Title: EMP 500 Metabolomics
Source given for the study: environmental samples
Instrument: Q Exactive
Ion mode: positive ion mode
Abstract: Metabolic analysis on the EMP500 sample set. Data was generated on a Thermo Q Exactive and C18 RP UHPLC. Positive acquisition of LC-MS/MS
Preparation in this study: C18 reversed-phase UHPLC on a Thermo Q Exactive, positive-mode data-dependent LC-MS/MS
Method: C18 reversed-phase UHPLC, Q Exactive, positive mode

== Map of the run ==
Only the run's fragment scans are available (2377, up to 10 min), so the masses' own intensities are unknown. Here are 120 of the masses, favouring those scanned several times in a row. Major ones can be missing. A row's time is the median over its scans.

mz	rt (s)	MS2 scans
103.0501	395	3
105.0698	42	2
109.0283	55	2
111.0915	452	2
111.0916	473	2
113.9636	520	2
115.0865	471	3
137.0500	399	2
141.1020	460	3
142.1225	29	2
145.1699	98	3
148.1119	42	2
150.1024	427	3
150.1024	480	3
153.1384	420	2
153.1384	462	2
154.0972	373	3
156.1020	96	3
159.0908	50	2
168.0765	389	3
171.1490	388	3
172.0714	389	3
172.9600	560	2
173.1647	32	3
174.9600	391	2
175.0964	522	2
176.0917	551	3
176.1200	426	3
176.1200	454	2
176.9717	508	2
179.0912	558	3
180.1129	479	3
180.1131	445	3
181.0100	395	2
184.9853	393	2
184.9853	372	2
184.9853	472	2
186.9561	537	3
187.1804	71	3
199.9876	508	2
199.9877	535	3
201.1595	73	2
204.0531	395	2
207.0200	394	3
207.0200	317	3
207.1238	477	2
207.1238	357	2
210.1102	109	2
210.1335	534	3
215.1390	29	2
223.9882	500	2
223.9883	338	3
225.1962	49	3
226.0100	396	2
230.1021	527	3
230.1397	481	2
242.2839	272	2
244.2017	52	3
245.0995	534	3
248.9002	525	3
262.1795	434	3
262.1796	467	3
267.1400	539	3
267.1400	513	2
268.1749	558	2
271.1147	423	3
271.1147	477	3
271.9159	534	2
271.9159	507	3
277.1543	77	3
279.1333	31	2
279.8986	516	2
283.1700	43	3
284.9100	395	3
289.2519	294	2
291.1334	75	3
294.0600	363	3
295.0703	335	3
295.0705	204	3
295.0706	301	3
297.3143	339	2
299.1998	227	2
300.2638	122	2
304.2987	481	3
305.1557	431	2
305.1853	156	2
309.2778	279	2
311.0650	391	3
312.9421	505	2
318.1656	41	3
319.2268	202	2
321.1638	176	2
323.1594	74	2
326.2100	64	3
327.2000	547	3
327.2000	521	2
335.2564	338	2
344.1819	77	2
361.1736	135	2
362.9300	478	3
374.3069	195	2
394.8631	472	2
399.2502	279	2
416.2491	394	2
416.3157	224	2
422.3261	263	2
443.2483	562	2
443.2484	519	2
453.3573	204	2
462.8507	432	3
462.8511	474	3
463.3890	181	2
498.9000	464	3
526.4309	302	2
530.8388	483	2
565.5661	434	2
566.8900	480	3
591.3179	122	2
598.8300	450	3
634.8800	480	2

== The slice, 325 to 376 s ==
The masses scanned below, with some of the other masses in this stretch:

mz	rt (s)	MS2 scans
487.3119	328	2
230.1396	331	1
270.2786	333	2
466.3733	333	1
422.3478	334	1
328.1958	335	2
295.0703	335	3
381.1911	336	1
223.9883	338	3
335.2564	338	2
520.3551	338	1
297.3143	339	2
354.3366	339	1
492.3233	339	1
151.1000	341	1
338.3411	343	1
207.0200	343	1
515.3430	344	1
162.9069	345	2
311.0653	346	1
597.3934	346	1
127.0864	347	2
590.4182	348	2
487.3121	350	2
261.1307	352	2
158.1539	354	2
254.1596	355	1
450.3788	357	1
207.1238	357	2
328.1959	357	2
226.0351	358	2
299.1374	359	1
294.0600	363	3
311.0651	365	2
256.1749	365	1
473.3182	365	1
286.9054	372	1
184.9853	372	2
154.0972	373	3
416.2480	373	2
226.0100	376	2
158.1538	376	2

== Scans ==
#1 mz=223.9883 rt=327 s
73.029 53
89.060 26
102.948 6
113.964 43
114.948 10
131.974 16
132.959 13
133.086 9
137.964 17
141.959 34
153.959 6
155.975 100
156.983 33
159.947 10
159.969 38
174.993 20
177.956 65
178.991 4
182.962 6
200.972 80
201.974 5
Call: Likely inorganic or metal-containing ion.

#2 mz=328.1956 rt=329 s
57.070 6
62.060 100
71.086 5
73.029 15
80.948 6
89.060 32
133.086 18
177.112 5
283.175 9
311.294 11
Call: Ion formula C13H30NO8+; adduct and structure open. Likely class: Carboxylic acids and derivatives. This scan alone may not settle the call.
Annotated peaks: 57.070 = C4H9+; 71.086 = C5H11+; 73.029 = C3H5O2+; 89.060 = C4H9O2+; 133.086 = C6H13O3+; 177.112 = C8H17O4+; 283.175 = C12H27O7+ (loss of CH3NO)

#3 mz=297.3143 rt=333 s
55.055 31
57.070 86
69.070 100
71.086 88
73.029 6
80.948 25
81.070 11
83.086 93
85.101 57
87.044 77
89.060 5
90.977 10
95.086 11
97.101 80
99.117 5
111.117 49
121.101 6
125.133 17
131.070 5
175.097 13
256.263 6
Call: Ion formula C20H41O+; adduct and structure open.
Annotated peaks: 55.055 = C4H7+; 57.070 = C4H9+; 69.070 = C5H9+; 71.086 = C5H11+; 81.070 = C6H9+; 83.086 = C6H11+; 85.101 = C6H13+; 95.086 = C7H11+; 97.101 = C7H13+; 99.117 = C7H15+; 111.117 = C8H15+; 125.133 = C9H17+

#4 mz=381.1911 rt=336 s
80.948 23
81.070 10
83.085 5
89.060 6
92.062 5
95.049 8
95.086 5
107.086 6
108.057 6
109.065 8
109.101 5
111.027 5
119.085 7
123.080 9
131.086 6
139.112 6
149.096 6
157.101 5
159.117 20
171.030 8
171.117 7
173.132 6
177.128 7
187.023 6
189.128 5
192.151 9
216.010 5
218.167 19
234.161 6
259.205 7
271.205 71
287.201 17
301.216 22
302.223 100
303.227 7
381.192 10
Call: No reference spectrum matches. No confident formula. Low-mass fragments fit 173.132 C13H17+, 171.117 C13H15+, 159.117 C12H15+, 149.096 C10H13O+, 131.086 C10H11+, 123.080 C8H11O+, 119.085 C9H11+, 109.101 C8H13+, 109.065 C7H9O+, 107.086 C8H11+, 95.049 C6H7O+, 89.060 C4H9O2+, 81.070 C6H9+.

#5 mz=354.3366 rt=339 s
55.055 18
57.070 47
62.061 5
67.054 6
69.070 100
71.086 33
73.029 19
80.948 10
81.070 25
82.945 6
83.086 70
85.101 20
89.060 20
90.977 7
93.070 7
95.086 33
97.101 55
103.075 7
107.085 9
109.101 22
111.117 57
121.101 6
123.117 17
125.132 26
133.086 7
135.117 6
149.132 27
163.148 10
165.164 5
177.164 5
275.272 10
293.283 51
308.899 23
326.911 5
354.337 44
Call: Ion formula C22H44NO2+; adduct and structure open.
Annotated peaks: 55.055 = C4H7+; 57.070 = C4H9+; 62.061 = C2H8NO+; 67.054 = C5H7+; 69.070 = C5H9+; 71.086 = C5H11+; 73.029 = C3H5O2+; 81.070 = C6H9+; 83.086 = C6H11+; 85.101 = C6H13+; 93.070 = C7H9+; 95.086 = C7H11+; 97.101 = C7H13+; 103.075 = C5H11O2+; 107.085 = C8H11+; 109.101 = C8H13+; 111.117 = C8H15+; 121.101 = C9H13+; 123.117 = C9H15+; 125.132 = C9H17+; 135.117 = C10H15+; 149.132 = C11H17+; 163.148 = C12H19+; 165.164 = C12H21+; 177.164 = C13H21+; 275.272 = C20H35+; 293.283 = C20H37O+ (loss of C2H7NO); 354.337 = precursor

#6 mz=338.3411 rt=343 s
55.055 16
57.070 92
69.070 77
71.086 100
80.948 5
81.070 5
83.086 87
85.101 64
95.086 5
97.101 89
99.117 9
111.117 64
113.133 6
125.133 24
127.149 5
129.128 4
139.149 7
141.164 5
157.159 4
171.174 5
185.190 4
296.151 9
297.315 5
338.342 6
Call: Ion formula C22H44NO+; adduct and structure open.
Annotated peaks: 55.055 = C4H7+; 57.070 = C4H9+; 69.070 = C5H9+; 71.086 = C5H11+; 81.070 = C6H9+; 83.086 = C6H11+; 85.101 = C6H13+; 95.086 = C7H11+; 97.101 = C7H13+; 99.117 = C7H15+; 111.117 = C8H15+; 113.133 = C8H17+; 125.133 = C9H17+; 127.149 = C9H19+; 129.128 = C8H17O+; 139.149 = C10H19+; 141.164 = C10H21+; 157.159 = C10H21O+; 171.174 = C11H23O+; 185.190 = C12H25O+; 297.315 = C20H41O+ (loss of C2H3N); 338.342 = precursor

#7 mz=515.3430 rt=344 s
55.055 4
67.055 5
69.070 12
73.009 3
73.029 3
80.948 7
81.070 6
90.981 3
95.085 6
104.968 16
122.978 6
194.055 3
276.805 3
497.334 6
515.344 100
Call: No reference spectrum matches. No confident formula. Mass differences fit H2O to 497.334. Low-mass fragments fit 95.085 C7H11+, 81.070 C6H9+, 73.029 C3H5O2+, 69.070 C5H9+, 67.055 C5H7+, 55.055 C4H7+.

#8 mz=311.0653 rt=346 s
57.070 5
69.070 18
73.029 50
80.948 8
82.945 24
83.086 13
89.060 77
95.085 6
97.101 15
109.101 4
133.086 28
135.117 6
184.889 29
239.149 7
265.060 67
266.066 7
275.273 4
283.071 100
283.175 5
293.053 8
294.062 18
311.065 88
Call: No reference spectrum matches. Candidate ion formulas, none certain: C12H17NaO6P+ 0.16. Mass differences fit CO to 283.071, CH2O2 to 265.060. Low-mass fragments fit 97.101 C7H13+, 95.085 C7H11+, 89.060 C4H9O2+, 83.086 C6H11+, 73.029 C3H5O2+, 69.070 C5H9+, 57.070 C4H9+.

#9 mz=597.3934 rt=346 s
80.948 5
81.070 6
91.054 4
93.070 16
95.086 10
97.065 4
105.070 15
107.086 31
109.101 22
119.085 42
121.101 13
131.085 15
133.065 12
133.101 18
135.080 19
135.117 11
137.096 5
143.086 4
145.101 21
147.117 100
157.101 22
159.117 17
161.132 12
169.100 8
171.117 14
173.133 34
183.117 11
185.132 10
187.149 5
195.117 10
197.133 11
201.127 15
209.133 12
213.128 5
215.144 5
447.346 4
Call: Ion formula C40H53O4+; adduct and structure open. Likely class: Prenol lipids.
Annotated peaks: 81.070 = C6H9+; 91.054 = C7H7+; 93.070 = C7H9+; 95.086 = C7H11+; 97.065 = C6H9O+; 105.070 = C8H9+; 107.086 = C8H11+; 109.101 = C8H13+; 119.085 = C9H11+; 121.101 = C9H13+; 131.085 = C10H11+; 133.065 = C9H9O+; 133.101 = C10H13+; 135.080 = C9H11O+; 135.117 = C10H15+; 137.096 = C9H13O+; 143.086 = C11H11+; 145.101 = C11H13+; 147.117 = C11H15+; 157.101 = C12H13+; 159.117 = C12H15+; 161.132 = C12H17+; 171.117 = C13H15+; 173.133 = C13H17+; 183.117 = C14H15+; 185.132 = C14H17+; 187.149 = C14H19+; 195.117 = C15H15+; 197.133 = C15H17+; 201.127 = C14H17O+; 209.133 = C16H17+; 213.128 = C15H17O+; 447.346 = C28H47O4+

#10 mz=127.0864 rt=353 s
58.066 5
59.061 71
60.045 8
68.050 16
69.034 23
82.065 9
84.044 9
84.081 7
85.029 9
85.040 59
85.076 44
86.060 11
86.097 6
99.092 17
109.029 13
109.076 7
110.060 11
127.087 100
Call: Ion formula C6H11N2O+; adduct and structure open.
Annotated peaks: 58.066 = C3H8N+ (loss of C3H3NO); 59.061 = C2H7N2+ (loss of C4H4O); 60.045 = C2H6NO+ (loss of C4H5N); 68.050 = C4H6N+ (loss of C2H5NO); 69.034 = C4H5O+ (loss of C2H6N2); 82.065 = C5H8N+ (loss of CH3NO); 84.044 = C4H6NO+ (loss of C2H5N); 84.081 = C5H10N+ (loss of HNCO); 85.040 = C3H5N2O+ (loss of C3H6); 85.076 = C4H9N2+ (loss of C2H2O); 86.060 = C4H8NO+ (loss of C2H3N); 99.092 = C5H11N2+ (loss of CO); 109.076 = C6H9N2+ (loss of H2O); 110.060 = C6H8NO+ (loss of NH3); 127.087 = precursor

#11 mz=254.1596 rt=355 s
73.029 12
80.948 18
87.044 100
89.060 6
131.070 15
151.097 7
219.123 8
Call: Ion C10H24NO6+, likely [M+NH4]+ of C10H20O6; structure open.
Annotated peaks: 73.029 = C3H5O2+; 87.044 = C4H7O2+; 89.060 = C4H9O2+; 131.070 = C6H11O3+; 151.097 = C6H15O4+; 219.123 = C10H19O5+ (loss of H2O + NH3)
Ranked candidates for C10H20O6 [M+NH4]+: O=CCOCCOCCOCCOCCO (0.07); 2-[2-[2-(2-hydroxyethoxy)ethoxy]ethoxy]ethyl acetate, CC(=O)OCCOCCOCCOCCO (in silico) (0.03); something else (0.90)

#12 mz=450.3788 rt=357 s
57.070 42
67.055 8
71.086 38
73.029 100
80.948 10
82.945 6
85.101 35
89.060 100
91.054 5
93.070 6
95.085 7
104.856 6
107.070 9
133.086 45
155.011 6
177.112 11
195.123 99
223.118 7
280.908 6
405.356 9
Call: Ion C24H52NO6+, likely [M+NH4]+ of C24H48O6; structure open. Likely class: Carboxylic acids and derivatives.
Annotated peaks: 57.070 = C4H9+; 67.055 = C5H7+; 71.086 = C5H11+; 73.029 = C3H5O2+; 85.101 = C6H13+; 91.054 = C7H7+; 93.070 = C7H9+; 95.085 = C7H11+; 107.070 = C4H11O3+; 195.123 = C8H19O5+; 223.118 = C9H19O6+; 405.356 = C23H49O5+ (loss of CH3NO)
Ranked candidates for C24H48O6 [M+NH4]+: CCCCCCCCCCCCCCCOCCOCCOCCOCCOC=O (in silico) (0.20); something else (0.80)

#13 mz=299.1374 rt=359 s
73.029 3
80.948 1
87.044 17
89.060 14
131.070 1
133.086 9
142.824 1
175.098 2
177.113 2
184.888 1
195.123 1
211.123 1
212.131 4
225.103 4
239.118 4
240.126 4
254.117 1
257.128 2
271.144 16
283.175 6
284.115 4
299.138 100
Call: Tentative composition C17H19N2O3+.
Annotated peaks: 73.029 = C3H5O2+; 87.044 = C4H7O2+; 131.070 = C6H11O3+; 211.123 = C14H15N2+ (loss of C3H4O3); 212.131 = C14H16N2+•; 225.103 = C14H13N2O+ (loss of C3H6O2); 239.118 = C15H15N2O+ (loss of C2H4O2); 240.126 = C15H16N2O+•; 254.117 = C16H16NO2+ (loss of CH3NO); 257.128 = C15H17N2O2+ (loss of C2H2O); 271.144 = C16H19N2O2+ (loss of CO); 284.115 = C16H16N2O3+•; 299.138 = precursor

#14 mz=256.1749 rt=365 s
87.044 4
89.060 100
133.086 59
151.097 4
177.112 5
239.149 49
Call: [M+NH4]+ of C10H22O6: pentaethylene glycol, OCCOCCOCCOCCOCCO.
Annotated peaks: 87.044 = C4H7O2+; 89.060 = C4H9O2+ from *CCOCCO; 133.086 = C6H13O3+ from *CCOCCOCCO; 151.097 = C6H15O4+ from *OCCOCCOCCO; 177.112 = C8H17O4+ from *CCOCCOCCOCCO; 239.149 = C10H23O6+ (loss of NH3)
Ranked candidates for C10H22O6 [M+NH4]+: pentaethylene glycol, OCCOCCOCCOCCOCCO (0.91); something else (0.09)

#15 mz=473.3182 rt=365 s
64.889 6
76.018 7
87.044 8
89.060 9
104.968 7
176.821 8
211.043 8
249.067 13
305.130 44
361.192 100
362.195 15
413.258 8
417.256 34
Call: Ion C29H46O3P+, likely [M+H]+ of C29H45O3P; structure open.
Annotated peaks: 249.067 = C13H14O3P+; 305.130 = C17H22O3P+; 361.192 = C21H30O3P+; 417.256 = C25H38O3P+ (loss of C4H8)
Ranked candidates for C29H45O3P [M+H]+: CC(C)(C)c1ccc(OP(C)(=O)Oc2ccc(C(C)(C)C)cc2C(C)(C)C)c(C(C)(C)C)c1 (0.25); bis(2,4-ditert-butylphenyl) methyl phosphite, COP(Oc1ccc(C(C)(C)C)cc1C(C)(C)C)Oc1ccc(C(C)(C)C)cc1C(C)(C)C (0.14); Cc1cc(C(C)(C)C)c(OP(O)Oc2ccc(C(C)(C)C)cc2C(C)(C)C)c(C(C)(C)C)c1 (0.11); something else (0.50)

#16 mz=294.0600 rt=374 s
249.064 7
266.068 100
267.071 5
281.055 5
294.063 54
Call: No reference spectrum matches. Candidate ion formulas, none certain: C14H16NO2S2+ 0.12.

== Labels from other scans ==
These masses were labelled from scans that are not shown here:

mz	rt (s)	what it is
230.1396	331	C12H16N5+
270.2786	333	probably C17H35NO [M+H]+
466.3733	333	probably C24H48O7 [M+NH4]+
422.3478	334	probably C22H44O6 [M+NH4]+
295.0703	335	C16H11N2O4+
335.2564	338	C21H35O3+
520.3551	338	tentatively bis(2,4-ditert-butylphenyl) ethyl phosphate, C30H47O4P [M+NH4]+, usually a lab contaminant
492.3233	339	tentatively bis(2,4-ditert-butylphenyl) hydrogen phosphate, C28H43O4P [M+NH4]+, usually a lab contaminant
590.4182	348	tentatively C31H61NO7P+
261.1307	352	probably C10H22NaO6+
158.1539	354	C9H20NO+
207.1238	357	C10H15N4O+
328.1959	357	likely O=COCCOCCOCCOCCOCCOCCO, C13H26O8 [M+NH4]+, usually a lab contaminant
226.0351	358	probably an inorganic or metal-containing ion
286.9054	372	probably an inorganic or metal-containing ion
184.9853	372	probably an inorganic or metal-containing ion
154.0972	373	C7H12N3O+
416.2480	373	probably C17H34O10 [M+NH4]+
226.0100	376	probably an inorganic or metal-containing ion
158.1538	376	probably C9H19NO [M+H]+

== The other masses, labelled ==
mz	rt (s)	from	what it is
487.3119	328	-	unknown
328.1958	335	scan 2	probably C13H30NO8+
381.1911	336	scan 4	unknown
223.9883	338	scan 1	probably an inorganic or metal-containing ion
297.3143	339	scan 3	C20H41O+
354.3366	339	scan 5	C22H44NO2+
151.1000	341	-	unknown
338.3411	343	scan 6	C22H44NO+
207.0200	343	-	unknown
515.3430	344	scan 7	unknown
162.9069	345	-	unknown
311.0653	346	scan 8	unknown
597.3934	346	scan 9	C40H53O4+
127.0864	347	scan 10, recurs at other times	C6H11N2O+ (perhaps background, or a peak's tail)
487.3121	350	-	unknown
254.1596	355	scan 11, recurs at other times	probably C10H20O6 [M+NH4]+ (perhaps background, or a peak's tail)
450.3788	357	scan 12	probably C24H48O6 [M+NH4]+
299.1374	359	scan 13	tentatively C17H19N2O3+
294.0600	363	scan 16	unknown
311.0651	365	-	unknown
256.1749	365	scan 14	pentaethylene glycol, C10H22O6 [M+NH4]+, usually a lab contaminant
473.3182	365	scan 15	probably C29H45O3P [M+H]+